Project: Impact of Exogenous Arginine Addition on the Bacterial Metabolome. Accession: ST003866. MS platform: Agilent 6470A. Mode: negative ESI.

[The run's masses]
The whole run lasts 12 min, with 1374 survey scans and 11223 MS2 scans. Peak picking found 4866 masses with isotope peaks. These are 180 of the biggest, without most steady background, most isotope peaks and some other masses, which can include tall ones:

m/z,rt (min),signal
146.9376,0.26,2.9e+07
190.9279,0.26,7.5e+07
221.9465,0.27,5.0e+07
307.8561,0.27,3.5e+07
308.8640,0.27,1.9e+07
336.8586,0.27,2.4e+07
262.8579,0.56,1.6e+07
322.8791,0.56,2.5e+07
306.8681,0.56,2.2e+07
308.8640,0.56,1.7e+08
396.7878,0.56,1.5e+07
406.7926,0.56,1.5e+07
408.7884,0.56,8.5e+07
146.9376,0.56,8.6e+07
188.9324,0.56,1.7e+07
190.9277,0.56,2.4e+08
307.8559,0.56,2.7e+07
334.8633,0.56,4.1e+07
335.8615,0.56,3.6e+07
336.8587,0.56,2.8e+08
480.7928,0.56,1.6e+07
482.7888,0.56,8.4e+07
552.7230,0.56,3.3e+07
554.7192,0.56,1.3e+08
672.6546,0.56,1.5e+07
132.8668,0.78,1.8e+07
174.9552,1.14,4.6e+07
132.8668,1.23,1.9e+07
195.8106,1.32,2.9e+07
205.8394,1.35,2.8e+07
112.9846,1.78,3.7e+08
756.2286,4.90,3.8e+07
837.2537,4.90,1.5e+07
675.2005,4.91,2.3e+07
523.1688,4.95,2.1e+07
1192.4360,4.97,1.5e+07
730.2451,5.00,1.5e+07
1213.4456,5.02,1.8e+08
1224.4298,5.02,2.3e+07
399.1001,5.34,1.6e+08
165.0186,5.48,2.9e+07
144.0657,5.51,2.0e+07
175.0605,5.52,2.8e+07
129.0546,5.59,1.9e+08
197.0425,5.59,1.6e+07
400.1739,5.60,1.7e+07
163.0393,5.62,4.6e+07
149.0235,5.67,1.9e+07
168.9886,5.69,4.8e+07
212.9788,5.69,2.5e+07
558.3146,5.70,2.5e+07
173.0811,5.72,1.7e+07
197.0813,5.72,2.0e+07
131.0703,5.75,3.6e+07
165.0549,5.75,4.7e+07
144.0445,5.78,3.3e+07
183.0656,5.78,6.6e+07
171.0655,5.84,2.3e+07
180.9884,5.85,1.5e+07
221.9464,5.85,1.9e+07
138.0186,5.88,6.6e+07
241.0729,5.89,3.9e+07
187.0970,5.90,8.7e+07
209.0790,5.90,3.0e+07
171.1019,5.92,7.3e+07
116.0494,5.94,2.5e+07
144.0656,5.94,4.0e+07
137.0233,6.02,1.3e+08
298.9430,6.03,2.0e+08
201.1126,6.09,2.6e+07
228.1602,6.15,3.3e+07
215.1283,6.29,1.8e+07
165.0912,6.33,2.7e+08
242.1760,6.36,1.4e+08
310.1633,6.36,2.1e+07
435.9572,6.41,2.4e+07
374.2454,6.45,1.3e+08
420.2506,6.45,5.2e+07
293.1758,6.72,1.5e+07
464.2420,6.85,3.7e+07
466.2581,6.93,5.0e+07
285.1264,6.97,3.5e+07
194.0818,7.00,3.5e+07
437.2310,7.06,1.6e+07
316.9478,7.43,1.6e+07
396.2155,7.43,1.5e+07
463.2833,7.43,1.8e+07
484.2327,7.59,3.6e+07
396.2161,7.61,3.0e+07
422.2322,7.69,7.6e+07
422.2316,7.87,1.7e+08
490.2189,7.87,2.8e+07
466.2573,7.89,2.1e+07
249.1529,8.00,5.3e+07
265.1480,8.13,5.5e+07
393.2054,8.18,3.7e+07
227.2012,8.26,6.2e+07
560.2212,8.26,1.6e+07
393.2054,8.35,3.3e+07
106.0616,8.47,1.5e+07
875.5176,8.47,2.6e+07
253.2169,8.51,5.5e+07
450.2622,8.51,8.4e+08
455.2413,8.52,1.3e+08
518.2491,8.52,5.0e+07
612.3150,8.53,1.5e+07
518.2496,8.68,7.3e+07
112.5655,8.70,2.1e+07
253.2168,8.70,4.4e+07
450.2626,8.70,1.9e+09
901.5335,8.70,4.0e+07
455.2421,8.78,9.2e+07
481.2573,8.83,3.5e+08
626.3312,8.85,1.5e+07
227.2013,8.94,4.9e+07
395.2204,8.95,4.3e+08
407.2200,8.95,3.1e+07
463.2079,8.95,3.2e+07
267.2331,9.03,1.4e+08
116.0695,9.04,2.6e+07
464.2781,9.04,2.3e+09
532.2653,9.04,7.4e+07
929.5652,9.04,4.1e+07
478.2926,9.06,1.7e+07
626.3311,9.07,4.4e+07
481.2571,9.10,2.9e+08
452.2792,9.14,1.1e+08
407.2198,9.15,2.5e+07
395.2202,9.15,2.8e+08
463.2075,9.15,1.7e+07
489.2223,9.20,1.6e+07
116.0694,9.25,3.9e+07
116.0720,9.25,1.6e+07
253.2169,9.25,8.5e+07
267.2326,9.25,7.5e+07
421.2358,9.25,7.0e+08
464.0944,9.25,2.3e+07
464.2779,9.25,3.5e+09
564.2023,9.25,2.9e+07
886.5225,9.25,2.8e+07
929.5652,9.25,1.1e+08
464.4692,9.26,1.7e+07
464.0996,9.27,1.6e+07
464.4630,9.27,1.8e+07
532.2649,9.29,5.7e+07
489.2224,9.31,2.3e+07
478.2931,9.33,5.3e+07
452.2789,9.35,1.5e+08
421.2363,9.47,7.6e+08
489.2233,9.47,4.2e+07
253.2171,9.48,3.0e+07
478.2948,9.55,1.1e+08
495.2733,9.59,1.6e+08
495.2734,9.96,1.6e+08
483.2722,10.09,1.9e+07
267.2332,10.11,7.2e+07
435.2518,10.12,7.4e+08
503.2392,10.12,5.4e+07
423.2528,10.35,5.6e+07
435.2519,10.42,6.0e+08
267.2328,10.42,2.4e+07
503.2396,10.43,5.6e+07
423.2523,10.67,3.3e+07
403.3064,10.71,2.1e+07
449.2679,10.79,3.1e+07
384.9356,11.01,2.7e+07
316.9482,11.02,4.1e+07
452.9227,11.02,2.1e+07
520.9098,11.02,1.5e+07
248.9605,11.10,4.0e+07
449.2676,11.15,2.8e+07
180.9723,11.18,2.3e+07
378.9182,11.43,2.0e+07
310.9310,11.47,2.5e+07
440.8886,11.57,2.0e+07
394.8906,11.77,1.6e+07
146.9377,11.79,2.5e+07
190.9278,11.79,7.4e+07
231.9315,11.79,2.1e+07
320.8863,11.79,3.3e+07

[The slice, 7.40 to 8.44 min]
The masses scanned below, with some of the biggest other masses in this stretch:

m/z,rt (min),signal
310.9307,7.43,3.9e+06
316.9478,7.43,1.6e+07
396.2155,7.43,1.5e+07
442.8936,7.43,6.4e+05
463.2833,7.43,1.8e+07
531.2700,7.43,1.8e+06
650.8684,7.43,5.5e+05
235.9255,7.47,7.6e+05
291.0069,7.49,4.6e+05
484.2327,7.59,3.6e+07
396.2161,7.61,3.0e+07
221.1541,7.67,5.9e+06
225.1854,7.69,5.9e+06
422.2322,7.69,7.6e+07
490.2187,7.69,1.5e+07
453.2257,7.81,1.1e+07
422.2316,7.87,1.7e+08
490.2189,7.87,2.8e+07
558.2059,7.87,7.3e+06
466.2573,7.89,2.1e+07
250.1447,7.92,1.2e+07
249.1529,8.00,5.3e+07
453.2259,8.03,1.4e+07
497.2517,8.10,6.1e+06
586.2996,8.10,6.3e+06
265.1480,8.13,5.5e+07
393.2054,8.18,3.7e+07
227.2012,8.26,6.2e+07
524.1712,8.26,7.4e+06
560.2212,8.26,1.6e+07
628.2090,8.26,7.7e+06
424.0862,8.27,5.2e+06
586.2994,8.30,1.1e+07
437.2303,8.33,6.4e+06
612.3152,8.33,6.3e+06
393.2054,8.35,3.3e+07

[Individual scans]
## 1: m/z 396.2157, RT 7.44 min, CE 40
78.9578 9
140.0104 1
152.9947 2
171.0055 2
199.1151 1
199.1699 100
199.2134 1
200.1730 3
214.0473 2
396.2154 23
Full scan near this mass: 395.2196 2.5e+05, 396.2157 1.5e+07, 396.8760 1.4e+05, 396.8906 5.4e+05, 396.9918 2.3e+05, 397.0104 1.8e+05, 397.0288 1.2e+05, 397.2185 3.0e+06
LPE 12:0, C17H36NO7P, [M-H]-; lysophosphatidylethanolamine by its class-specific fragments.
Peak assignments: 78.9578 = O3P-; 199.1699 = C12H23O2- (C5H12NO5P lost); 396.2154 = C17H35NO7P- precursor

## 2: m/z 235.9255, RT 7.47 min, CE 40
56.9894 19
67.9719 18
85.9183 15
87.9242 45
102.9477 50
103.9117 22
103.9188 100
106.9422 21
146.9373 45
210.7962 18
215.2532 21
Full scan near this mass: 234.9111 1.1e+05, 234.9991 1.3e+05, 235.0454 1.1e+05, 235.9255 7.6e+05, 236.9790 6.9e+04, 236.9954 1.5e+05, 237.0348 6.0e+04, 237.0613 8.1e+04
Reads as inorganic or metal-containing ion.

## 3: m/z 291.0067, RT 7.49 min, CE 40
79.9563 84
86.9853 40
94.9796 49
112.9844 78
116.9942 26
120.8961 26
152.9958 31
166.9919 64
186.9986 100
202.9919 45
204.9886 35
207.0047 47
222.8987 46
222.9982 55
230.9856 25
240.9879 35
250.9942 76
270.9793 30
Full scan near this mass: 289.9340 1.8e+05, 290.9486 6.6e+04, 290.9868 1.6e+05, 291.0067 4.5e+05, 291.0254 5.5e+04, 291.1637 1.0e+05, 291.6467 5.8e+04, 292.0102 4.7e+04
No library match. Ranked ion formulas (unconfirmed): C10H6F3N2O3S-, score 0.61. Assuming C10H6F3N2O3S-: peaks explained: 230.9856 C8H2F3N2OS-, 207.0047 C6H5F2N2O2S-, 116.9942 C5F3-, 94.9796 CH3O3S-. Precursor loses C2H4O2 to 230.9856.

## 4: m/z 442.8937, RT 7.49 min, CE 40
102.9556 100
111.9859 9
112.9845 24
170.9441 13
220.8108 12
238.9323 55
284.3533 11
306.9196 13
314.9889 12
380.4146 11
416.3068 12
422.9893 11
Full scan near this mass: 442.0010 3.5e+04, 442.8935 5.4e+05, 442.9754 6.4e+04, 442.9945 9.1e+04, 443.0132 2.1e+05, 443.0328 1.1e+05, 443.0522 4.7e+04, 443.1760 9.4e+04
Reads as inorganic or metal-containing ion. The spectrum may be mixed.

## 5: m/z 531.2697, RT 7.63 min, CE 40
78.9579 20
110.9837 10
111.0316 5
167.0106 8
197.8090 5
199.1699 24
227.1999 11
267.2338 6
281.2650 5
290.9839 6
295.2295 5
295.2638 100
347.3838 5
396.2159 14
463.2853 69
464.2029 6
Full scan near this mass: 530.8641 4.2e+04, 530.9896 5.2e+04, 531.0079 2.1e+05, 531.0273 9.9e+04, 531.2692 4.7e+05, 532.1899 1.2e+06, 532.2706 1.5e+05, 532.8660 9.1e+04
C24H45NaO9P-; most likely C23H45O7P as [M-H+HCOONa]-. No structure assigned. This ion alone may not settle the call.
Peak assignments: 78.9579 = O3P-; 199.1699 = C12H23O2-; 227.1999 = C14H27O2-; 267.2338 = C17H31O2-; 295.2638 = C19H35O2-

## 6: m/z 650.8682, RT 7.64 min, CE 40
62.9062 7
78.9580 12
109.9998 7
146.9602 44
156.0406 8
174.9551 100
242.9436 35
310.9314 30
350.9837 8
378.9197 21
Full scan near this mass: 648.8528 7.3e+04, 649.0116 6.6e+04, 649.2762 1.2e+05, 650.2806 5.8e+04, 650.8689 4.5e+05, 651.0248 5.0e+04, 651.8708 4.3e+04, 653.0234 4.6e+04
Reads as inorganic or metal-containing ion.

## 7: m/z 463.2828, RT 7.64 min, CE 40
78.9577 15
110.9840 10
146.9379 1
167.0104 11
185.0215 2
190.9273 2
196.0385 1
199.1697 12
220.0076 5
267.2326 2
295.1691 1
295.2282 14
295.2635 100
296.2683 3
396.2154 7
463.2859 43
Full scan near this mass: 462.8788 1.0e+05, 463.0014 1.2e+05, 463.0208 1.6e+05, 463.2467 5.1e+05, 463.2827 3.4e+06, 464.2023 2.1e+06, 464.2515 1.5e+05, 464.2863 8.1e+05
Elutes with scan 5, and the two masses fit one molecule, C23H45O7P, as [M-H+HCOONa]- there and [M-H]- here. The ion is then C23H44O7P-.
Peak assignments: 78.9577 = O3P-; 110.9840 = CH4O4P-; 167.0104 = C4H8O5P-; 199.1697 = C12H23O2-; 295.2282 = C18H31O3- (C5H13O4P lost); 295.2635 = C19H35O2- (C4H9O5P lost)

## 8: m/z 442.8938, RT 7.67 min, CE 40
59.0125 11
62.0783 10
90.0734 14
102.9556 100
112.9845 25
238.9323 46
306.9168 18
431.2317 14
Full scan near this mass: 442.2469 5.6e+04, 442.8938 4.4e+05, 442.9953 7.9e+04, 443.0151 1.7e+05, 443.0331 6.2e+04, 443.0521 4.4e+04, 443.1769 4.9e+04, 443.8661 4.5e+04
Reads as inorganic or metal-containing ion. The spectrum may be mixed.

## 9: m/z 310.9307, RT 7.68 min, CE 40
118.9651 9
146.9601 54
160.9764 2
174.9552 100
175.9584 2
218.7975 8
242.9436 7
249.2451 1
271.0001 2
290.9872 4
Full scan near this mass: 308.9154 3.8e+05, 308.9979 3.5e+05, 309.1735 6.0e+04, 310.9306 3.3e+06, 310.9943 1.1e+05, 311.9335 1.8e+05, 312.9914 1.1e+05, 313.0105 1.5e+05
Reads as inorganic or metal-containing ion.

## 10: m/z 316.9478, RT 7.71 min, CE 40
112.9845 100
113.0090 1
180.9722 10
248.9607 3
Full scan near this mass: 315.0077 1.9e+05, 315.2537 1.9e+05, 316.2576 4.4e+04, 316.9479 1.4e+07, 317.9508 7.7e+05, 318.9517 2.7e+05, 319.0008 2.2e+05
Probably not a sample metabolite as such: salt cluster ion, C5HO6F6Na2-.

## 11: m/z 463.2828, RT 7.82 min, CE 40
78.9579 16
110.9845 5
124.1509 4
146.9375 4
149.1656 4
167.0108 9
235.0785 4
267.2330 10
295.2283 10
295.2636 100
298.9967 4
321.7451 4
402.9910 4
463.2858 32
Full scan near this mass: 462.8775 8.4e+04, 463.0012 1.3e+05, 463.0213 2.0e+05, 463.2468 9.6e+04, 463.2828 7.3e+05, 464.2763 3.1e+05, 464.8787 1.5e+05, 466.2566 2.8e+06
Comes out with scan 5, and together they fit one molecule, C23H45O7P, as [M-H+HCOONa]- there and [M-H]- here. So this ion is probably C23H44O7P-.
Peak assignments: 78.9579 = O3P-; 110.9845 = CH4O4P-; 267.2330 = C17H31O2- (C6H13O5P lost); 295.2283 = C18H31O3- (C5H13O4P lost); 295.2636 = C19H35O2- (C4H9O5P lost)

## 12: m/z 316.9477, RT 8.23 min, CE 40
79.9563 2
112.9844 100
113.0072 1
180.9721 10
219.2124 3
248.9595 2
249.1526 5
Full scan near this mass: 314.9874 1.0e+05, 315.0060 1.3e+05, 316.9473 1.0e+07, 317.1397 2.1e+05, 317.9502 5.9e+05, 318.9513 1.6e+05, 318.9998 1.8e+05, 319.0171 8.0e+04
Probably not a sample metabolite as such: salt cluster ion, C5HO6F6Na2-.

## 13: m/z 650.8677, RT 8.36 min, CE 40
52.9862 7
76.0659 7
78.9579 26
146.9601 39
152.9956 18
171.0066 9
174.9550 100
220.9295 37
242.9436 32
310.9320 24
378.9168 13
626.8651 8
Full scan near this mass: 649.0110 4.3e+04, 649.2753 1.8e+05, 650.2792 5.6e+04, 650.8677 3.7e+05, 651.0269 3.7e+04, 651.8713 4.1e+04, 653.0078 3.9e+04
Reads as inorganic or metal-containing ion.

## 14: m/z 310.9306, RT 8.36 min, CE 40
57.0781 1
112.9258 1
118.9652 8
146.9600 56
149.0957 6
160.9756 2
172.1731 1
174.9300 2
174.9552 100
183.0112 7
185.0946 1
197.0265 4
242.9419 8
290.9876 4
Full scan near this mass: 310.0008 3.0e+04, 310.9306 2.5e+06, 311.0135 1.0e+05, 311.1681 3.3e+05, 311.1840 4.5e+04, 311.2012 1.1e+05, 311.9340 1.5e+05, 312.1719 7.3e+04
Reads as inorganic or metal-containing ion.

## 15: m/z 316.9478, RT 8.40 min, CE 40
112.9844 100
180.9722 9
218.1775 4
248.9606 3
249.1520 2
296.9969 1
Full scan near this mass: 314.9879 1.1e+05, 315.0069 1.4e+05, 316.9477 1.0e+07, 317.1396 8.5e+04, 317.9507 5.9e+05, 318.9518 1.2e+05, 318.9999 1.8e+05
Probably not a sample metabolite as such: salt cluster ion, C5HO6F6Na2-.

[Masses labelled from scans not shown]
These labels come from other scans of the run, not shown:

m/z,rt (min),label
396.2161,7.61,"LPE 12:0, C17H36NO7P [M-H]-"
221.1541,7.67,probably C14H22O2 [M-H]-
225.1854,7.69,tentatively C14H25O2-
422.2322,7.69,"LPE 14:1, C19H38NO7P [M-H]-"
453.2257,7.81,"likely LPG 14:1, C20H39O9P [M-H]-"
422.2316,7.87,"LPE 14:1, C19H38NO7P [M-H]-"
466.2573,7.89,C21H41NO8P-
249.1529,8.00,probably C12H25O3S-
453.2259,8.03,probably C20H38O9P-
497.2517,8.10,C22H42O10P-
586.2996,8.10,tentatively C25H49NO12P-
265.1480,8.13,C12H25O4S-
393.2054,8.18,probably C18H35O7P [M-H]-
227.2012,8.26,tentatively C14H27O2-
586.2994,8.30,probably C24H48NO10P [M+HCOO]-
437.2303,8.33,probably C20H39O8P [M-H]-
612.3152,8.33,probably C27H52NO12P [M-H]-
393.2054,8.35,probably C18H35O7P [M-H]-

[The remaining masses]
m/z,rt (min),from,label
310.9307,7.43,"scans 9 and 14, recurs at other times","probably an inorganic or metal-containing ion (perhaps background, or a peak's tail)"
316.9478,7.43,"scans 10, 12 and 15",probably a salt cluster ion
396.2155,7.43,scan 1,"LPE 12:0, C17H36NO7P [M-H]-"
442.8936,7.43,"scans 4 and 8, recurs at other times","probably an inorganic or metal-containing ion (perhaps background, or a peak's tail)"
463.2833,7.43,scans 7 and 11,probably C23H45O7P [M-H]-
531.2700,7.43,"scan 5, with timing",probably [M-H+HCOONa]- of the molecule that gives 463.2833 (C23H45O7P)
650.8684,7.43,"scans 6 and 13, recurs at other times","probably an inorganic or metal-containing ion (perhaps background, or a peak's tail)"
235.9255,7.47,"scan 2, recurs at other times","probably an inorganic or metal-containing ion (perhaps background, or a peak's tail)"
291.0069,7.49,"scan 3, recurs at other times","unknown (perhaps background, or a peak's tail)"
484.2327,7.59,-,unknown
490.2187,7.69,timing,probably [M-H+HCOONa]- of the molecule that gives 422.2322 (LPE 14:1)
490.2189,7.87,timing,probably [M-H+HCOONa]- of the molecule that gives 422.2316 (LPE 14:1)
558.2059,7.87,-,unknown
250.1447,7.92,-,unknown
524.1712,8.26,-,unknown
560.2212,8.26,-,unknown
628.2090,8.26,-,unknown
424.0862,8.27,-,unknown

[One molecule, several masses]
- At 7.43 min, 2 masses probably come from one molecule, C23H45O7P: 463.2833 [M-H]- and 531.2700 [M-H+HCOONa]-.
- At 7.69 min, 2 masses probably come from one molecule, LPE 14:1 (C19H38NO7P): 422.2322 [M-H]- and 490.2187 [M-H+HCOONa]-.
- At 7.87 min, 2 masses probably come from one molecule, LPE 14:1 (C19H38NO7P): 422.2316 [M-H]- and 490.2189 [M-H+HCOONa]-.